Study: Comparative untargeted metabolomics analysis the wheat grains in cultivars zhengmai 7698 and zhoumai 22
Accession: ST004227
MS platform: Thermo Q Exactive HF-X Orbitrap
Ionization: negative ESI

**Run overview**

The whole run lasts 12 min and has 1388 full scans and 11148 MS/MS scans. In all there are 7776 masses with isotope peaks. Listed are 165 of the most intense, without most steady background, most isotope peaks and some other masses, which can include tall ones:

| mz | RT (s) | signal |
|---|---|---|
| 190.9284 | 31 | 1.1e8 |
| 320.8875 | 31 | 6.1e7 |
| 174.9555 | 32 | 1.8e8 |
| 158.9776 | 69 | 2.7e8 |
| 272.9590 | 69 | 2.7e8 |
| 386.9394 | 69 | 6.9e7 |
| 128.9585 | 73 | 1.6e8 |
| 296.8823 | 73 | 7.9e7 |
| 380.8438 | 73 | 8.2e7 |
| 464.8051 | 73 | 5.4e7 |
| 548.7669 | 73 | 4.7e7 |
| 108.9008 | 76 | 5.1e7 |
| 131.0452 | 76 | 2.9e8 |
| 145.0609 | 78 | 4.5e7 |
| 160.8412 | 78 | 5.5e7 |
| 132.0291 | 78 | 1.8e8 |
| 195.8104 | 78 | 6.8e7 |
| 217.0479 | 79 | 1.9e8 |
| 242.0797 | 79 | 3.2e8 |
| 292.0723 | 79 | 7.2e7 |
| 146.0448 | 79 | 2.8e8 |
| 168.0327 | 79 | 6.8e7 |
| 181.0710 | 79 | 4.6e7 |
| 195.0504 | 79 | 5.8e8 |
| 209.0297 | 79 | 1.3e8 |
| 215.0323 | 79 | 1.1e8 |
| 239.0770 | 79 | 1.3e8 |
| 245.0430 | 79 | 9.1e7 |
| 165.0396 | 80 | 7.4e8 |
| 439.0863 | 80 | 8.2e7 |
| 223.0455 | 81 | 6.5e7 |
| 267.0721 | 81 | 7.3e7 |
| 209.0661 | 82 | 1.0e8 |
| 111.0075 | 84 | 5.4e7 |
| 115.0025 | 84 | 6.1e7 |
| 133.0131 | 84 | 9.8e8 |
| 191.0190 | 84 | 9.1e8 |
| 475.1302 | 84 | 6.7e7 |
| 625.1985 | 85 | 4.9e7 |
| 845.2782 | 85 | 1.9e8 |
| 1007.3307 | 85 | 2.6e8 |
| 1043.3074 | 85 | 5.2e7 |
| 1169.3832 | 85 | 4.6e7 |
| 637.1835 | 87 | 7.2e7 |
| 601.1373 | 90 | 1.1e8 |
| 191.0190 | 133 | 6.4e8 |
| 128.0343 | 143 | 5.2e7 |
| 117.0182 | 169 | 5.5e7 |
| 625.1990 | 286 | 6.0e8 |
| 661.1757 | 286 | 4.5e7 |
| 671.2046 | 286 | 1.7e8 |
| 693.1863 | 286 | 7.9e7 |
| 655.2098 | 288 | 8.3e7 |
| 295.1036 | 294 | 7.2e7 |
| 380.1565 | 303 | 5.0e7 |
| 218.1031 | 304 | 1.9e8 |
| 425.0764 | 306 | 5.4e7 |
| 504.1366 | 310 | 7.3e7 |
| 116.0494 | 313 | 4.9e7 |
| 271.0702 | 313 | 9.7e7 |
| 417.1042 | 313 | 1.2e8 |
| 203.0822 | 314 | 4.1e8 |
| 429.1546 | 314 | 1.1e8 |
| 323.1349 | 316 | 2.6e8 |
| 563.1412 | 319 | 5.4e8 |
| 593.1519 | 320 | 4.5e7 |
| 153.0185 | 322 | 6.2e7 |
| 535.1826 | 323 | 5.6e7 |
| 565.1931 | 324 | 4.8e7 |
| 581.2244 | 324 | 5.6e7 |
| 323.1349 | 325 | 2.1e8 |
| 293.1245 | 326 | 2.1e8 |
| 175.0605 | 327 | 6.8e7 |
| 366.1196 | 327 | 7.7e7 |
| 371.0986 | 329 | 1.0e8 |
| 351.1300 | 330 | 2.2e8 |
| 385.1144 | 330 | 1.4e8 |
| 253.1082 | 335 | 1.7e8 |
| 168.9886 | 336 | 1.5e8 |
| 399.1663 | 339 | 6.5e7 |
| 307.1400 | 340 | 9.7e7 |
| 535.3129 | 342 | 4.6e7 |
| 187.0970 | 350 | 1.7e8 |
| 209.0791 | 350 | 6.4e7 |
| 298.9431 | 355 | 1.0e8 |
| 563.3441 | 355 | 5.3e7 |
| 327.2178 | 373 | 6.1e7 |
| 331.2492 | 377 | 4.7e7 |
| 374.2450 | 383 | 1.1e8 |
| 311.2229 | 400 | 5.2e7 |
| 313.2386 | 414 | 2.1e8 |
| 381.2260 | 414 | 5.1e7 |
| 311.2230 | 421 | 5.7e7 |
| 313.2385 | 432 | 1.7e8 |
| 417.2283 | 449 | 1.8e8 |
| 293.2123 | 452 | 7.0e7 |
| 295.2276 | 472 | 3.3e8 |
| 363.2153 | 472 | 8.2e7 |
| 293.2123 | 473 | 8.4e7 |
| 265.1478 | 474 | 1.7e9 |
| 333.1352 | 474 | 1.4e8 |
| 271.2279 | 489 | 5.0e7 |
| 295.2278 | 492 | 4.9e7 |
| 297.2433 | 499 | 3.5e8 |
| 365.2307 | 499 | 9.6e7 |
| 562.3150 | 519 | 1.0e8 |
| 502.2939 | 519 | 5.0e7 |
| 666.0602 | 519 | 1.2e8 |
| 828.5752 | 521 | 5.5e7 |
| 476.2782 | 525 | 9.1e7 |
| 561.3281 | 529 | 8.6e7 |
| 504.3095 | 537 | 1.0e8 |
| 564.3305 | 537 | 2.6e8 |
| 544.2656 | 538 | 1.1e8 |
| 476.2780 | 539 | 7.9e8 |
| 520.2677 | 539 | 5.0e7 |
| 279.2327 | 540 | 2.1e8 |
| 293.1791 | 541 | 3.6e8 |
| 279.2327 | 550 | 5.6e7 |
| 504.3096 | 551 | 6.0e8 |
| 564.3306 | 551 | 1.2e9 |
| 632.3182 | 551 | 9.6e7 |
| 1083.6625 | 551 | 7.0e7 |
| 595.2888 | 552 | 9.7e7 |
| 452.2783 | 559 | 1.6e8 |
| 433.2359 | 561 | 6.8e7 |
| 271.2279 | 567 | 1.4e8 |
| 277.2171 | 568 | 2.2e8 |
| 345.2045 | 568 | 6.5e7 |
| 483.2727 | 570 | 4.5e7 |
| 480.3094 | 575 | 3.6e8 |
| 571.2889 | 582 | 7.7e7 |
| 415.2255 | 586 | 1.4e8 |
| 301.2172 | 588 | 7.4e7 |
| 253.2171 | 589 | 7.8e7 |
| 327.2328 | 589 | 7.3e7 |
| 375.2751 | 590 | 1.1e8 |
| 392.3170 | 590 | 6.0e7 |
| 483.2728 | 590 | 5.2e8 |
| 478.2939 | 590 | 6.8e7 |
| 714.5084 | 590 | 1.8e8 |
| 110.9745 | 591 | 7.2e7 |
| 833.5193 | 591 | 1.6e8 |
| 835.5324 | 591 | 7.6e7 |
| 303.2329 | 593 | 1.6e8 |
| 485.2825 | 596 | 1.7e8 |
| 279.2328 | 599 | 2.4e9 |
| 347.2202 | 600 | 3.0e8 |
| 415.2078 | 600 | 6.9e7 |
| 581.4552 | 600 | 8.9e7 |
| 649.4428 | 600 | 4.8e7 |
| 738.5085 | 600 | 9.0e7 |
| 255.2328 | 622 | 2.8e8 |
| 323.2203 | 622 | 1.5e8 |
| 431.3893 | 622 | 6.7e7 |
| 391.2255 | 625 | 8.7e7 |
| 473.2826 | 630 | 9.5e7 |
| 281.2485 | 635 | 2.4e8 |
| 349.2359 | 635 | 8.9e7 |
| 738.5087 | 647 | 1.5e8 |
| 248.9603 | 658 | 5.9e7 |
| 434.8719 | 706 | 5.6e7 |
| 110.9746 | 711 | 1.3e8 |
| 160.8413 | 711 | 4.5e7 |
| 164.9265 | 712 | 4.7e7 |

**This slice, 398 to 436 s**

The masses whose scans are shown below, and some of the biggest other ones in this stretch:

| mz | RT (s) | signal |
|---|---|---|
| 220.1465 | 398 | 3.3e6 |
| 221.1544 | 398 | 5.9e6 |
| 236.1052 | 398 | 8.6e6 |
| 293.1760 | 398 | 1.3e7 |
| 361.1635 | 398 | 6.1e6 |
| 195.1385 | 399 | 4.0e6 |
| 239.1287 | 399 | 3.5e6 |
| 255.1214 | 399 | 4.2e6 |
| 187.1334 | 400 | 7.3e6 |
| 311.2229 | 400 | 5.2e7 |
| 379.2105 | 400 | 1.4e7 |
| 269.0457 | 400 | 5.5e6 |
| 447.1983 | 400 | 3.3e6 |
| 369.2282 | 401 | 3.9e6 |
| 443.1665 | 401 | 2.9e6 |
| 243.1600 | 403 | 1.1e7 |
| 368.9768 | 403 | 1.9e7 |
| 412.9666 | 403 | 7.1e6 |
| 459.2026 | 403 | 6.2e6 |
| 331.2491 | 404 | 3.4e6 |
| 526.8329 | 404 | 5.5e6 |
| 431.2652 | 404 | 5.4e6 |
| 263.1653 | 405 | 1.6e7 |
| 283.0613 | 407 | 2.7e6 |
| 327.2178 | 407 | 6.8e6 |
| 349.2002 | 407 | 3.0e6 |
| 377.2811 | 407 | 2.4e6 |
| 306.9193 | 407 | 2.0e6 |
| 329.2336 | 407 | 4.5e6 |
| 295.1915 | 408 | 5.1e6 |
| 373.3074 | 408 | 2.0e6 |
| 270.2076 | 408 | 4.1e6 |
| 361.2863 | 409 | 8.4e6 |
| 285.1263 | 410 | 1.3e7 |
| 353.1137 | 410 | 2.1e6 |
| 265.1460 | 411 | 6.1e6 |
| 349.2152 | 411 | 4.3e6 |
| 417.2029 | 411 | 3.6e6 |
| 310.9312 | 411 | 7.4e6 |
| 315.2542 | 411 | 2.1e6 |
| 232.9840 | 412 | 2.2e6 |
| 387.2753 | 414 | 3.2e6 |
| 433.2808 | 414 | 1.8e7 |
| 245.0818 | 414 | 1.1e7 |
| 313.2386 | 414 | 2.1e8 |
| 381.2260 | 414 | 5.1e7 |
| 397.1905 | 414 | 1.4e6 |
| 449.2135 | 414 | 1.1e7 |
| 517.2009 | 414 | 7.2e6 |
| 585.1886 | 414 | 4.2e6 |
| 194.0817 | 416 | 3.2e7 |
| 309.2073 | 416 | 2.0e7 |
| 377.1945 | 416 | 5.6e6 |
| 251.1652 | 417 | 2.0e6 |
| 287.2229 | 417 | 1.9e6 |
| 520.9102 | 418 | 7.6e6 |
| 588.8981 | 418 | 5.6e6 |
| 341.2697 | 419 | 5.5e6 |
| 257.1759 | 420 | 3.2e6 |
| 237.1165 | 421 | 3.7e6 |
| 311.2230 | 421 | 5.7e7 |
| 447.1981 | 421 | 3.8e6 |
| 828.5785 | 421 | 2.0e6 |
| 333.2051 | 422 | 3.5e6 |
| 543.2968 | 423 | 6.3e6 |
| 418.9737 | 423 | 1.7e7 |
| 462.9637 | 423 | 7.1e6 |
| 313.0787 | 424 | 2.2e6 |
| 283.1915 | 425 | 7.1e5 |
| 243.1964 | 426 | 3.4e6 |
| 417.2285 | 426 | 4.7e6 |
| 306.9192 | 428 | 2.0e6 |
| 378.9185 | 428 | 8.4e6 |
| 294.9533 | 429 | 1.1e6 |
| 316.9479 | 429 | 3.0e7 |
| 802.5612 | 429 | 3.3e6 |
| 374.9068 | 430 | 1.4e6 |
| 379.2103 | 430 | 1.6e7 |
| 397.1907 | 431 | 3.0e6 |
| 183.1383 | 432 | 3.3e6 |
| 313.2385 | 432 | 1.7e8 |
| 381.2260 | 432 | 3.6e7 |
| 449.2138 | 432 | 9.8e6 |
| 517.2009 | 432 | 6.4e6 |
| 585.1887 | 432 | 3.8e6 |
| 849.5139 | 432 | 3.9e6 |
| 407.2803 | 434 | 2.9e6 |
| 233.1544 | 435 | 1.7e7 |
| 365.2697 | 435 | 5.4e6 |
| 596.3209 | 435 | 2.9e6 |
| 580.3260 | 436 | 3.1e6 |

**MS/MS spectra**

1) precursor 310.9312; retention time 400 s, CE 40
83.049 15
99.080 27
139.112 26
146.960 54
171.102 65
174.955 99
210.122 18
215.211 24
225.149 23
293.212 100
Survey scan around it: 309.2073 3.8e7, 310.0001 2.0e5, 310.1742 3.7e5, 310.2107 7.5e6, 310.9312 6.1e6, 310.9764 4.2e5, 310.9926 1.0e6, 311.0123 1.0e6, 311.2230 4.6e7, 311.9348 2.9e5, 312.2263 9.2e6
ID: Reads as inorganic or metal-containing ion. This scan alone may not settle the call. The spectrum may be mixed.

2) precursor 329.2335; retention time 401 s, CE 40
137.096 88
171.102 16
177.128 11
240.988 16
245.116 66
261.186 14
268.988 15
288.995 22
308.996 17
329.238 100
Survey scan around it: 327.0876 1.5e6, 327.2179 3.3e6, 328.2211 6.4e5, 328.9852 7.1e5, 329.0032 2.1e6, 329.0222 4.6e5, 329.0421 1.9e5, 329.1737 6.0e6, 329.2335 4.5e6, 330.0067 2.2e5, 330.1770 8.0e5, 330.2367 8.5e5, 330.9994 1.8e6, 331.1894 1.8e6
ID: No annotation. The spectrum may be mixed.

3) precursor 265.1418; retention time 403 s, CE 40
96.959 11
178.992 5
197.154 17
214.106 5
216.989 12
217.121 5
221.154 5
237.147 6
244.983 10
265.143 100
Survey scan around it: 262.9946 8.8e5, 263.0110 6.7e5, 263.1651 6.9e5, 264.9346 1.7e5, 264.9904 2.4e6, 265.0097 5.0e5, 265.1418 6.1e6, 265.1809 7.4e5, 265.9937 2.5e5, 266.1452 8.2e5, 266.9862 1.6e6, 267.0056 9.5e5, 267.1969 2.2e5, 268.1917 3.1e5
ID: Ion formula probably C15H21O4-.

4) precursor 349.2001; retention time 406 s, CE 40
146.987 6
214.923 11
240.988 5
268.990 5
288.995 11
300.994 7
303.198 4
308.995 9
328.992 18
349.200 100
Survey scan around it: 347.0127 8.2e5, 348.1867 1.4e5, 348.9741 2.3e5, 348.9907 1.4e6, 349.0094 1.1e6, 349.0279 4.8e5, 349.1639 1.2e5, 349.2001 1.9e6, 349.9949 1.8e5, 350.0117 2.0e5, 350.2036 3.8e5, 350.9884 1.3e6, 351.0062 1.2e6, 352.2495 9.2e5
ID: Ion formula probably C20H29O5-. The spectrum may be mixed.

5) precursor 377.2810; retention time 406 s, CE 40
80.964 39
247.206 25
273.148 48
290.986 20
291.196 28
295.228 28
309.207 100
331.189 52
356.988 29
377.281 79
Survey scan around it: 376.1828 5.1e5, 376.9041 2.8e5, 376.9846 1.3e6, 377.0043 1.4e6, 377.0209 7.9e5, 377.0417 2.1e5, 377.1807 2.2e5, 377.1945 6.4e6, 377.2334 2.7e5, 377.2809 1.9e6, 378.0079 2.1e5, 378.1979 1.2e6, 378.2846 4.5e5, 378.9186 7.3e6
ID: Unknown. The spectrum may be mixed.

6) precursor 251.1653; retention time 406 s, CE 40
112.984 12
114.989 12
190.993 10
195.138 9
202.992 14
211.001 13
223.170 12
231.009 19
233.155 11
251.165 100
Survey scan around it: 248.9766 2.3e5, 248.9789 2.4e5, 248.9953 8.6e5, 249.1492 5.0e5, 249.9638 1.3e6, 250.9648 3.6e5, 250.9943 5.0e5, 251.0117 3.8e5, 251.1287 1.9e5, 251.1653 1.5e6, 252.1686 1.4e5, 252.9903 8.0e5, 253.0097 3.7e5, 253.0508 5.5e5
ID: Mass differences fit CO to 223.170.

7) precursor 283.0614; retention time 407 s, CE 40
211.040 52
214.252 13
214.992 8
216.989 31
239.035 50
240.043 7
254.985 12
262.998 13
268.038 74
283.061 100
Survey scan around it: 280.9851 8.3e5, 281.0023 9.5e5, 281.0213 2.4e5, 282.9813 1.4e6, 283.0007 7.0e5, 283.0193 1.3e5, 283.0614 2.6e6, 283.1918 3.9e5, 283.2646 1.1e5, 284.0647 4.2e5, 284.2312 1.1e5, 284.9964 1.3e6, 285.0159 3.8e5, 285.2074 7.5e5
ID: Likely formula C16H12O5 ([M-H]-, ion C16H11O5-). The spectrum may be mixed.

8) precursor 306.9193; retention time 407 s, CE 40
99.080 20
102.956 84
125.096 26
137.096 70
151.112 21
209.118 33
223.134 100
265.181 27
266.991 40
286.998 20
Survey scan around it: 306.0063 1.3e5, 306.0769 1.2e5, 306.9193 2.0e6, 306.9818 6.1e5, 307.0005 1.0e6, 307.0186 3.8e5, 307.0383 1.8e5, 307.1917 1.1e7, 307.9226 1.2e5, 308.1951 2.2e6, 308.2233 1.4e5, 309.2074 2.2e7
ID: Reads as inorganic or metal-containing ion. This scan alone may not settle the call. The spectrum may be mixed.

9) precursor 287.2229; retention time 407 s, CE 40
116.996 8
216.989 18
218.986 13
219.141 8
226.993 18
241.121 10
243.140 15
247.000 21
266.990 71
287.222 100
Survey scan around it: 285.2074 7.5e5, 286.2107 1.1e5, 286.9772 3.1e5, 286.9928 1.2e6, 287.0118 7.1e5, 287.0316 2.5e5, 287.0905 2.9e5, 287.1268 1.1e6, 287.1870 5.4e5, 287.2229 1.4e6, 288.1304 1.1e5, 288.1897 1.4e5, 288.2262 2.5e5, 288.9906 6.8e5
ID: Ion formula probably C16H31O4-. The spectrum may be mixed.

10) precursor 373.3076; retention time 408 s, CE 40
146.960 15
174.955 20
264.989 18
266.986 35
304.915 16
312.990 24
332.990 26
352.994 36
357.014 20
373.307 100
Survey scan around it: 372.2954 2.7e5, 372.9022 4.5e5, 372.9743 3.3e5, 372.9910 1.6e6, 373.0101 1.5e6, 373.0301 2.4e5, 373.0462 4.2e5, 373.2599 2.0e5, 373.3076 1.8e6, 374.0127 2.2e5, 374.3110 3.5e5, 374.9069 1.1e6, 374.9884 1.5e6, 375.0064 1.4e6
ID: Unassigned. The spectrum may be mixed.

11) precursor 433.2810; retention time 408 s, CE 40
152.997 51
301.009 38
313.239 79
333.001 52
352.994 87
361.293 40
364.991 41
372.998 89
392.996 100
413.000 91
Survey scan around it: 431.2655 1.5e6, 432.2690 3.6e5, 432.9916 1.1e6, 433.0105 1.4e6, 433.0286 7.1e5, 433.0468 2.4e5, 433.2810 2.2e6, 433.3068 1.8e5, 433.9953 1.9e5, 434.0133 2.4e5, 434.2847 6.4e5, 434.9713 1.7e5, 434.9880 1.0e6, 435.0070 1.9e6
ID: Ion formula C22H41O8-; adduct and structure open. Another ion of the same compound would help confirm this. Much of the strong signal is not assigned to this ion. The spectrum may be mixed.

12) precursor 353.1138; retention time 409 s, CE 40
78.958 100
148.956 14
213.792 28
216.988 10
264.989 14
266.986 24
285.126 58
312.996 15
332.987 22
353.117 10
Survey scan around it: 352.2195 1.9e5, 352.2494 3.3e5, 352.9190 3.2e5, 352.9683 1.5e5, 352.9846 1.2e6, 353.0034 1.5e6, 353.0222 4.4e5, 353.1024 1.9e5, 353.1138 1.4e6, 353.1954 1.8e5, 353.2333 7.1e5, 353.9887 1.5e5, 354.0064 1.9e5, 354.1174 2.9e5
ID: Ion formula probably C15H23NaO6P-. Another ion of the same compound would help confirm this. The spectrum may be mixed.

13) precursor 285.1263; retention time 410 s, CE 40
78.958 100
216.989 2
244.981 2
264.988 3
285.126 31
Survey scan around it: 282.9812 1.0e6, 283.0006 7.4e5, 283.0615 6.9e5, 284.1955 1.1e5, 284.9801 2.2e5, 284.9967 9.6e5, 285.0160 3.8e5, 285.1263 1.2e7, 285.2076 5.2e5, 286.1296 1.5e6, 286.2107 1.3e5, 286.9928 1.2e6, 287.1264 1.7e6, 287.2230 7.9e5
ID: Likely formula C14H23O4P ([M-H]-, ion C14H22O4P-). Class: Organic phosphoric acids and derivatives.
Peaks: 78.958: O3P- | 285.126: C14H22O4P- precursor
Possible structures for C14H23O4P [M-H]- (probability): (4-octylphenyl) dihydrogen phosphate, CCCCCCCCc1ccc(OP(=O)(O)O)cc1 (9%) | (2,4-ditert-butylphenyl) dihydrogen phosphate, CC(C)(C)c1ccc(OP(=O)(O)O)c(C(C)(C)C)c1 (7%) | other (84%)

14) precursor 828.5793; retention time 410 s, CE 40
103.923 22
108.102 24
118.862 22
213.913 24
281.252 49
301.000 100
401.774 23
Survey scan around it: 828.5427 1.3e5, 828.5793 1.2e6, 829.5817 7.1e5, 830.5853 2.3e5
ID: Ion formula probably C45H83NO10P-. This scan alone may not settle the call. Much of the strong signal is not assigned to this ion.

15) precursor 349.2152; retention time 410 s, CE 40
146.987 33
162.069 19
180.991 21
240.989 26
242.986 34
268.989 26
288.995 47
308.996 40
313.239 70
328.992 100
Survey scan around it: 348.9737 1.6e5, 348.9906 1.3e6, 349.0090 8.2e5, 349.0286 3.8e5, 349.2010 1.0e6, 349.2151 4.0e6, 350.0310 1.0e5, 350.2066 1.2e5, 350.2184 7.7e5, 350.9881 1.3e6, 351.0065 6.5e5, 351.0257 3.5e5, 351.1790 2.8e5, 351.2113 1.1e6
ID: Ion formula C18H34ClO4-; adduct and structure open. Another ion of the same compound would help confirm this.

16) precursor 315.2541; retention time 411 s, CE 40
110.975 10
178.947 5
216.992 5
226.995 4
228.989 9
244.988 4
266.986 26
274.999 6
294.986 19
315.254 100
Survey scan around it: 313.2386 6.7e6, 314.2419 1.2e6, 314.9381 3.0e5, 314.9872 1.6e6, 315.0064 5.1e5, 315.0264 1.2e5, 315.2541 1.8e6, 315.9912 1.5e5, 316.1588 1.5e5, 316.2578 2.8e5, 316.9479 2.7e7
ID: Ion formula probably C18H35O4-. This spectrum alone may not be enough to confirm it. The spectrum may be mixed.

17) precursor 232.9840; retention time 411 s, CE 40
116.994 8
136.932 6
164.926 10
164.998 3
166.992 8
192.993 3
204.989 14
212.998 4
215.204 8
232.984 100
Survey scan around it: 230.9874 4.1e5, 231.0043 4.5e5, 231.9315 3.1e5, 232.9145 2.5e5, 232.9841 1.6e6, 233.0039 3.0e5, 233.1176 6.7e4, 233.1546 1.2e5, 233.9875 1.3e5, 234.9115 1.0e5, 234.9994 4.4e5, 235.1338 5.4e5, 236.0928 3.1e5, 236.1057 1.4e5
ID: Ion formula probably C7F7O-.

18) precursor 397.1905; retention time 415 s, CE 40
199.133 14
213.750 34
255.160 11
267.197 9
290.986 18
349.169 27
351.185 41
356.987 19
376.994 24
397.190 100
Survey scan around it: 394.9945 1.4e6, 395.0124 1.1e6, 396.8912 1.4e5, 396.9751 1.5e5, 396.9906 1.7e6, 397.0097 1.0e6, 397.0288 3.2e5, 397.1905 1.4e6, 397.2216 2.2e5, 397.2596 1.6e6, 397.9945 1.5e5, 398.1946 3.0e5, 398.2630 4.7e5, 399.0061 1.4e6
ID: Unknown. The spectrum may be mixed.

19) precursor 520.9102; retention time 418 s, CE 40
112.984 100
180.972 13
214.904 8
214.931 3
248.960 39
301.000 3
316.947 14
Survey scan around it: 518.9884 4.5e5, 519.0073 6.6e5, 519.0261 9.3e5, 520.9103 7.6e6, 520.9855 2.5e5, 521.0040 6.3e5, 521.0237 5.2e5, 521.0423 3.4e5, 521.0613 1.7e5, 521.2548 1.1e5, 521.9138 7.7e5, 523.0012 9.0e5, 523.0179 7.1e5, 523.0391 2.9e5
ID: Reads as inorganic or metal-containing ion.

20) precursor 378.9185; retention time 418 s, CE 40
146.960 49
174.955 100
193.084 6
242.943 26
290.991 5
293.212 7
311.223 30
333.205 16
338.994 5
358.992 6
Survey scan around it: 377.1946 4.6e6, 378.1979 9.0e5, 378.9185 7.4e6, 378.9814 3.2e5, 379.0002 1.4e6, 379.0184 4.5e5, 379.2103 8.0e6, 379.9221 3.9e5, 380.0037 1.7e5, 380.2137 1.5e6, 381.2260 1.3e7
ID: Reads as inorganic or metal-containing ion. The spectrum may be mixed.

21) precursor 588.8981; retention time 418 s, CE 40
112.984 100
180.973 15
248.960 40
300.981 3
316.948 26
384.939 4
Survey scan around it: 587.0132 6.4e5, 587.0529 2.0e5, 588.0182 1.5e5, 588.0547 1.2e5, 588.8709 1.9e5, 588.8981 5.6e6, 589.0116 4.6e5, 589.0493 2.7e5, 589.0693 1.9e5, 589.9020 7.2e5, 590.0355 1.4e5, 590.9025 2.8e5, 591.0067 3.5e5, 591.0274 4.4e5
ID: Reads as inorganic or metal-containing ion.

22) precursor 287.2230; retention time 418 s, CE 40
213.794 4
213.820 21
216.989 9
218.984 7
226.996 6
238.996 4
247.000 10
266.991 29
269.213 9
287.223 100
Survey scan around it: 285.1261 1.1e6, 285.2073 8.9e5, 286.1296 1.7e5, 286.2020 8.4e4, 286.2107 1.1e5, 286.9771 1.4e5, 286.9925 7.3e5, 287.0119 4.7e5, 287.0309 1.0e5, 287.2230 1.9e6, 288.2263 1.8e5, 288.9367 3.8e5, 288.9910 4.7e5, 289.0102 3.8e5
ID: Unknown.

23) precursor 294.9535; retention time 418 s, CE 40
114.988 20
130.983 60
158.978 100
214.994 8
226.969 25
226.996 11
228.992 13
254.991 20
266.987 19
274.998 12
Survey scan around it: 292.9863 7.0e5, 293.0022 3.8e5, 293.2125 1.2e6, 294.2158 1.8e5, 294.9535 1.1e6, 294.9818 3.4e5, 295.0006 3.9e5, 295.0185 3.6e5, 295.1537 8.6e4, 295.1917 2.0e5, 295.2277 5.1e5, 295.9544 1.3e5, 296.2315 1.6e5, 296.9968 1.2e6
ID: Reads as inorganic or metal-containing ion. This scan alone may not settle the call. The spectrum may be mixed.

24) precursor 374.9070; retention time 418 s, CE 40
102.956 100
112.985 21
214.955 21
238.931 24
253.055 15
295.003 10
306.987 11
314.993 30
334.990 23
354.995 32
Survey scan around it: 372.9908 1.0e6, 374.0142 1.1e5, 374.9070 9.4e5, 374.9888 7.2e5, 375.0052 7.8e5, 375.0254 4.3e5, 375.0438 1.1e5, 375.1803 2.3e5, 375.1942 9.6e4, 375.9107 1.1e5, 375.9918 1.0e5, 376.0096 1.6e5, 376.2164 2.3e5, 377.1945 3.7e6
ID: Reads as salt cluster ion (C5H5O10ClNa5-). The spectrum may be mixed.

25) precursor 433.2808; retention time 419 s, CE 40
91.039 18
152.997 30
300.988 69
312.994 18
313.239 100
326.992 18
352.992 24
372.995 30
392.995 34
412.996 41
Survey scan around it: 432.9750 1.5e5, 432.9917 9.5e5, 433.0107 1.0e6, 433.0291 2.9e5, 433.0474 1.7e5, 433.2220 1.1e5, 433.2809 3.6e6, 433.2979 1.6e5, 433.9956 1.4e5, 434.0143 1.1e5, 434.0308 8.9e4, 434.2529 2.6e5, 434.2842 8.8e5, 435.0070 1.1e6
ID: Ion formula probably C22H41O8-. Much of the strong signal is not assigned to this ion.

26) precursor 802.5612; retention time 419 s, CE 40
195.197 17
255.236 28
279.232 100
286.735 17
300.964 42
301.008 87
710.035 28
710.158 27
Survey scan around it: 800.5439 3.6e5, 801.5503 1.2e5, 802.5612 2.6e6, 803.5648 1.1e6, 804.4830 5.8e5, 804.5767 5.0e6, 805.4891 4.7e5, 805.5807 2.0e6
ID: Likely formula C42H80NO8P ([M+HCOO]-, ion C43H81NO10P-).

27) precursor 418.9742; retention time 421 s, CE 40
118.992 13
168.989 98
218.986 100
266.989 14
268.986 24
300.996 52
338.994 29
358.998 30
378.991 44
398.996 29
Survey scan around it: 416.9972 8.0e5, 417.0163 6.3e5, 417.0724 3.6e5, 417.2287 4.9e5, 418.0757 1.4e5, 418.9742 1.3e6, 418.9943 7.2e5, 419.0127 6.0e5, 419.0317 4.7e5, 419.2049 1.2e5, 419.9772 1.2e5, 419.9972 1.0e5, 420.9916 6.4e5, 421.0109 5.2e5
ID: Formula candidates: C8H12N4O10PS2- 0.10. The spectrum may be mixed.

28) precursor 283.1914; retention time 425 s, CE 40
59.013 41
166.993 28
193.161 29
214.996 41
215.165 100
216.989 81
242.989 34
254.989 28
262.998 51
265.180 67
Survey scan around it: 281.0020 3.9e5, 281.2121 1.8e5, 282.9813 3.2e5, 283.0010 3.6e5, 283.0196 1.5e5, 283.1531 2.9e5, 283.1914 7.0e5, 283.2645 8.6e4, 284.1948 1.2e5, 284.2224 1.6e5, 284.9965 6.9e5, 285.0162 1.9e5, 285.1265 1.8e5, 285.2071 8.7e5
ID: Mass differences fit H2O to 265.180. The spectrum may be mixed.

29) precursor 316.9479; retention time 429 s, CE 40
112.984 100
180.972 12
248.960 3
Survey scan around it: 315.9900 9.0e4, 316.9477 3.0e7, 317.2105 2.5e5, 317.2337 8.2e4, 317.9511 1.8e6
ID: Reads as salt cluster ion (C5HO6F6Na2-).

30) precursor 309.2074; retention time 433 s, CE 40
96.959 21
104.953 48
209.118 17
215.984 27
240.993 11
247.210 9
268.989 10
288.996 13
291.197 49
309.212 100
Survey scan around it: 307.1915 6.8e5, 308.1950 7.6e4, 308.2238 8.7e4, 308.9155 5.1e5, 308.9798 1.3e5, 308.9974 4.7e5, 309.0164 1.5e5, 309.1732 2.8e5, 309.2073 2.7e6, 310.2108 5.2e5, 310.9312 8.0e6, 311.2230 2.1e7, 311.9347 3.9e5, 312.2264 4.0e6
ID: No annotation.

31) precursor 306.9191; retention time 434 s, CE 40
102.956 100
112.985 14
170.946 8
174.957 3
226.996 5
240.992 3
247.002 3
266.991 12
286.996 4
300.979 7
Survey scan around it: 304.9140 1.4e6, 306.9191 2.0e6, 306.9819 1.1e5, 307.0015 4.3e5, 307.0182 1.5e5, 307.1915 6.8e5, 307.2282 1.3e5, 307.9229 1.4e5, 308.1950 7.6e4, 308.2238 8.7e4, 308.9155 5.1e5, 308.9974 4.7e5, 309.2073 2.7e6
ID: Reads as inorganic or metal-containing ion.

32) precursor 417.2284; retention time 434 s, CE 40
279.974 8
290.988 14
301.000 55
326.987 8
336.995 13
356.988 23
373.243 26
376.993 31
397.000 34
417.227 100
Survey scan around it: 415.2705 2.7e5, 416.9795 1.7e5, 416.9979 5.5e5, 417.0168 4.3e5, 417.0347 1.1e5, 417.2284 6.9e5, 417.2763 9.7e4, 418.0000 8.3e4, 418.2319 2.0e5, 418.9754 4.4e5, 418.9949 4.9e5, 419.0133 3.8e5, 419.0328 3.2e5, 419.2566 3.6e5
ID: Ion formula C24H33O6-; adduct and structure open. This scan alone may not settle the call. The spectrum may be mixed.

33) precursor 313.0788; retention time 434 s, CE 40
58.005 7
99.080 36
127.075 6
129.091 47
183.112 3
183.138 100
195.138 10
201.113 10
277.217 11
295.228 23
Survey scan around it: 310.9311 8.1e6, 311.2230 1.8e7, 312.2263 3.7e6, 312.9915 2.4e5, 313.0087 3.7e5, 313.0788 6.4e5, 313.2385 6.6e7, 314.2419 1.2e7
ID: Unknown. The spectrum may be mixed.

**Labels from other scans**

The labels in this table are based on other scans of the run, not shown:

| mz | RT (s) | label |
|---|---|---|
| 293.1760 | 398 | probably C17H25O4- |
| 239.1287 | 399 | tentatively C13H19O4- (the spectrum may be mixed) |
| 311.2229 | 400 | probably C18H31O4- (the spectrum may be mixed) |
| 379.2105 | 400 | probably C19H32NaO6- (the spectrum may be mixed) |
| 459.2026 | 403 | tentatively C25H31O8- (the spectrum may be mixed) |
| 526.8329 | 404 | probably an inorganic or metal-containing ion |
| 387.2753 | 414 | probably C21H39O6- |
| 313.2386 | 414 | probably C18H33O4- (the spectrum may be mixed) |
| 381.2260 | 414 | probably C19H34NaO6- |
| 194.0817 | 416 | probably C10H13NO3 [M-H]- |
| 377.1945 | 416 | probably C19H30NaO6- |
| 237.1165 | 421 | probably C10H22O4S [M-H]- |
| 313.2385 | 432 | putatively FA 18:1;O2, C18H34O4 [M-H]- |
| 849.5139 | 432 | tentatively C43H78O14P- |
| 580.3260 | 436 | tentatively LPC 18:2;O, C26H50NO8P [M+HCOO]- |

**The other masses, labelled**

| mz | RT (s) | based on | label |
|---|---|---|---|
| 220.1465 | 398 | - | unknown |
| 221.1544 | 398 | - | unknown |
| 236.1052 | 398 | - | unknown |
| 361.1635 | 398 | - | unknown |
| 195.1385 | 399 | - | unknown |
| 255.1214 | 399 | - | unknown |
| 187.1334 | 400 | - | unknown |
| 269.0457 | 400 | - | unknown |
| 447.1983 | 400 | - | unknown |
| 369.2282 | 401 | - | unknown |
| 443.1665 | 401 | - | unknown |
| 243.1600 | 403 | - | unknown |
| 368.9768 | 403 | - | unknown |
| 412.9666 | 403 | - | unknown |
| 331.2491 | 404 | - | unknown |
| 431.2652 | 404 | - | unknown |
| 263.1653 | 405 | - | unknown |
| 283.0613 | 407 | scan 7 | probably C16H12O5 [M-H]- (the spectrum may be mixed) |
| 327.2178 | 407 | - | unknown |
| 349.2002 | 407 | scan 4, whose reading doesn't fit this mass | unknown |
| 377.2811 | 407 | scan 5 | unknown |
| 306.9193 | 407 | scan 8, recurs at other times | probably an inorganic or metal-containing ion (perhaps background, or a peak's tail) |
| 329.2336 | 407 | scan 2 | unknown |
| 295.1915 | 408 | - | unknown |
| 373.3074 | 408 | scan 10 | unknown |
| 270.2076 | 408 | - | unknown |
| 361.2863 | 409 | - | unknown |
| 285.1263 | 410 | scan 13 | probably C14H23O4P [M-H]- |
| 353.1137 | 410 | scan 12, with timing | probably [M-H+HCOONa]- of the molecule that gives 285.1263 (C14H23O4P) |
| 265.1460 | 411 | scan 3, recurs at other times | tentatively C15H21O4- (perhaps background, or a peak's tail) |
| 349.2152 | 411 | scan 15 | probably C18H34ClO4- |
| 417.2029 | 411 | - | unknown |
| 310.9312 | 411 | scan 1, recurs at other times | probably an inorganic or metal-containing ion (perhaps background, or a peak's tail) |
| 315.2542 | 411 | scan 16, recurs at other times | tentatively C18H35O4- (the spectrum may be mixed) (perhaps background, or a peak's tail) |
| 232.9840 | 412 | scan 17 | tentatively C7F7O- |
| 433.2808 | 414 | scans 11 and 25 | probably C22H41O8- (the spectrum may be mixed) |
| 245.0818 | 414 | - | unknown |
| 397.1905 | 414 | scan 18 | unknown |
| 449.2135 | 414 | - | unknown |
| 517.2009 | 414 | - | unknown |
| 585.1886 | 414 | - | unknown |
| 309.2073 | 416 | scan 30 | unknown |
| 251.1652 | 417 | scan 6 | unknown |
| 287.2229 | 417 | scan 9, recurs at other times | tentatively C16H31O4- (the spectrum may be mixed) (perhaps background, or a peak's tail) |
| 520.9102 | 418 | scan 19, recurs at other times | probably an inorganic or metal-containing ion (perhaps background, or a peak's tail) |
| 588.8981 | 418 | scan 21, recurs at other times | probably an inorganic or metal-containing ion (perhaps background, or a peak's tail) |
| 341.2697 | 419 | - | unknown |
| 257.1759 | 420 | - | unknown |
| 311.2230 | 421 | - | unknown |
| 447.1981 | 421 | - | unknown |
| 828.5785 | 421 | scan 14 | tentatively C45H83NO10P- (the spectrum may be mixed) |
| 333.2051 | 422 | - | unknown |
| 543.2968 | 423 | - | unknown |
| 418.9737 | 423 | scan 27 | unknown |
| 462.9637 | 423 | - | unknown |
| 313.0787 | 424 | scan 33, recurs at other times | unknown (perhaps background, or a peak's tail) |
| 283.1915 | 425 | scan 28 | unknown |
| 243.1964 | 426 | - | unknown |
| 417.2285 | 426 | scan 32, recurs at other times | probably C24H33O6- (the spectrum may be mixed) (perhaps background, or a peak's tail) |
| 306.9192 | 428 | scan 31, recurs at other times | probably an inorganic or metal-containing ion (perhaps background, or a peak's tail) |
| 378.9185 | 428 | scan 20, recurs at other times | probably an inorganic or metal-containing ion (perhaps background, or a peak's tail) |
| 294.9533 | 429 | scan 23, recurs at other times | probably an inorganic or metal-containing ion (perhaps background, or a peak's tail) |
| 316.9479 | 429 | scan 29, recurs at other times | probably a salt cluster ion (perhaps background, or a peak's tail) |
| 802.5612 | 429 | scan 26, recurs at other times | probably C42H80NO8P [M+HCOO]- (perhaps background, or a peak's tail) |
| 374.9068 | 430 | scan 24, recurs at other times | probably a salt cluster ion (perhaps background, or a peak's tail) |
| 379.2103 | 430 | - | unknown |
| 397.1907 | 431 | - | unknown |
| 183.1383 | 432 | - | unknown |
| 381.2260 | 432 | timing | probably [M-H+HCOONa]- of the molecule that gives 313.2385 (putatively FA 18:1;O2) |
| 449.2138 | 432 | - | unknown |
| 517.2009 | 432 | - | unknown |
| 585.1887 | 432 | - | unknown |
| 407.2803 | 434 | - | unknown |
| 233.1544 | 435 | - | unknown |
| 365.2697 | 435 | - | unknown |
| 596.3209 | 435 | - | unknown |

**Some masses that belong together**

- At 410 s, 2 masses probably come from one molecule, C14H23O4P: 285.1263 [M-H]- and 353.1137 [M-H+HCOONa]-.
- At 432 s, 2 masses probably come from one molecule, putatively FA 18:1;O2 (C18H34O4): 313.2385 [M-H]- and 381.2260 [M-H+HCOONa]-.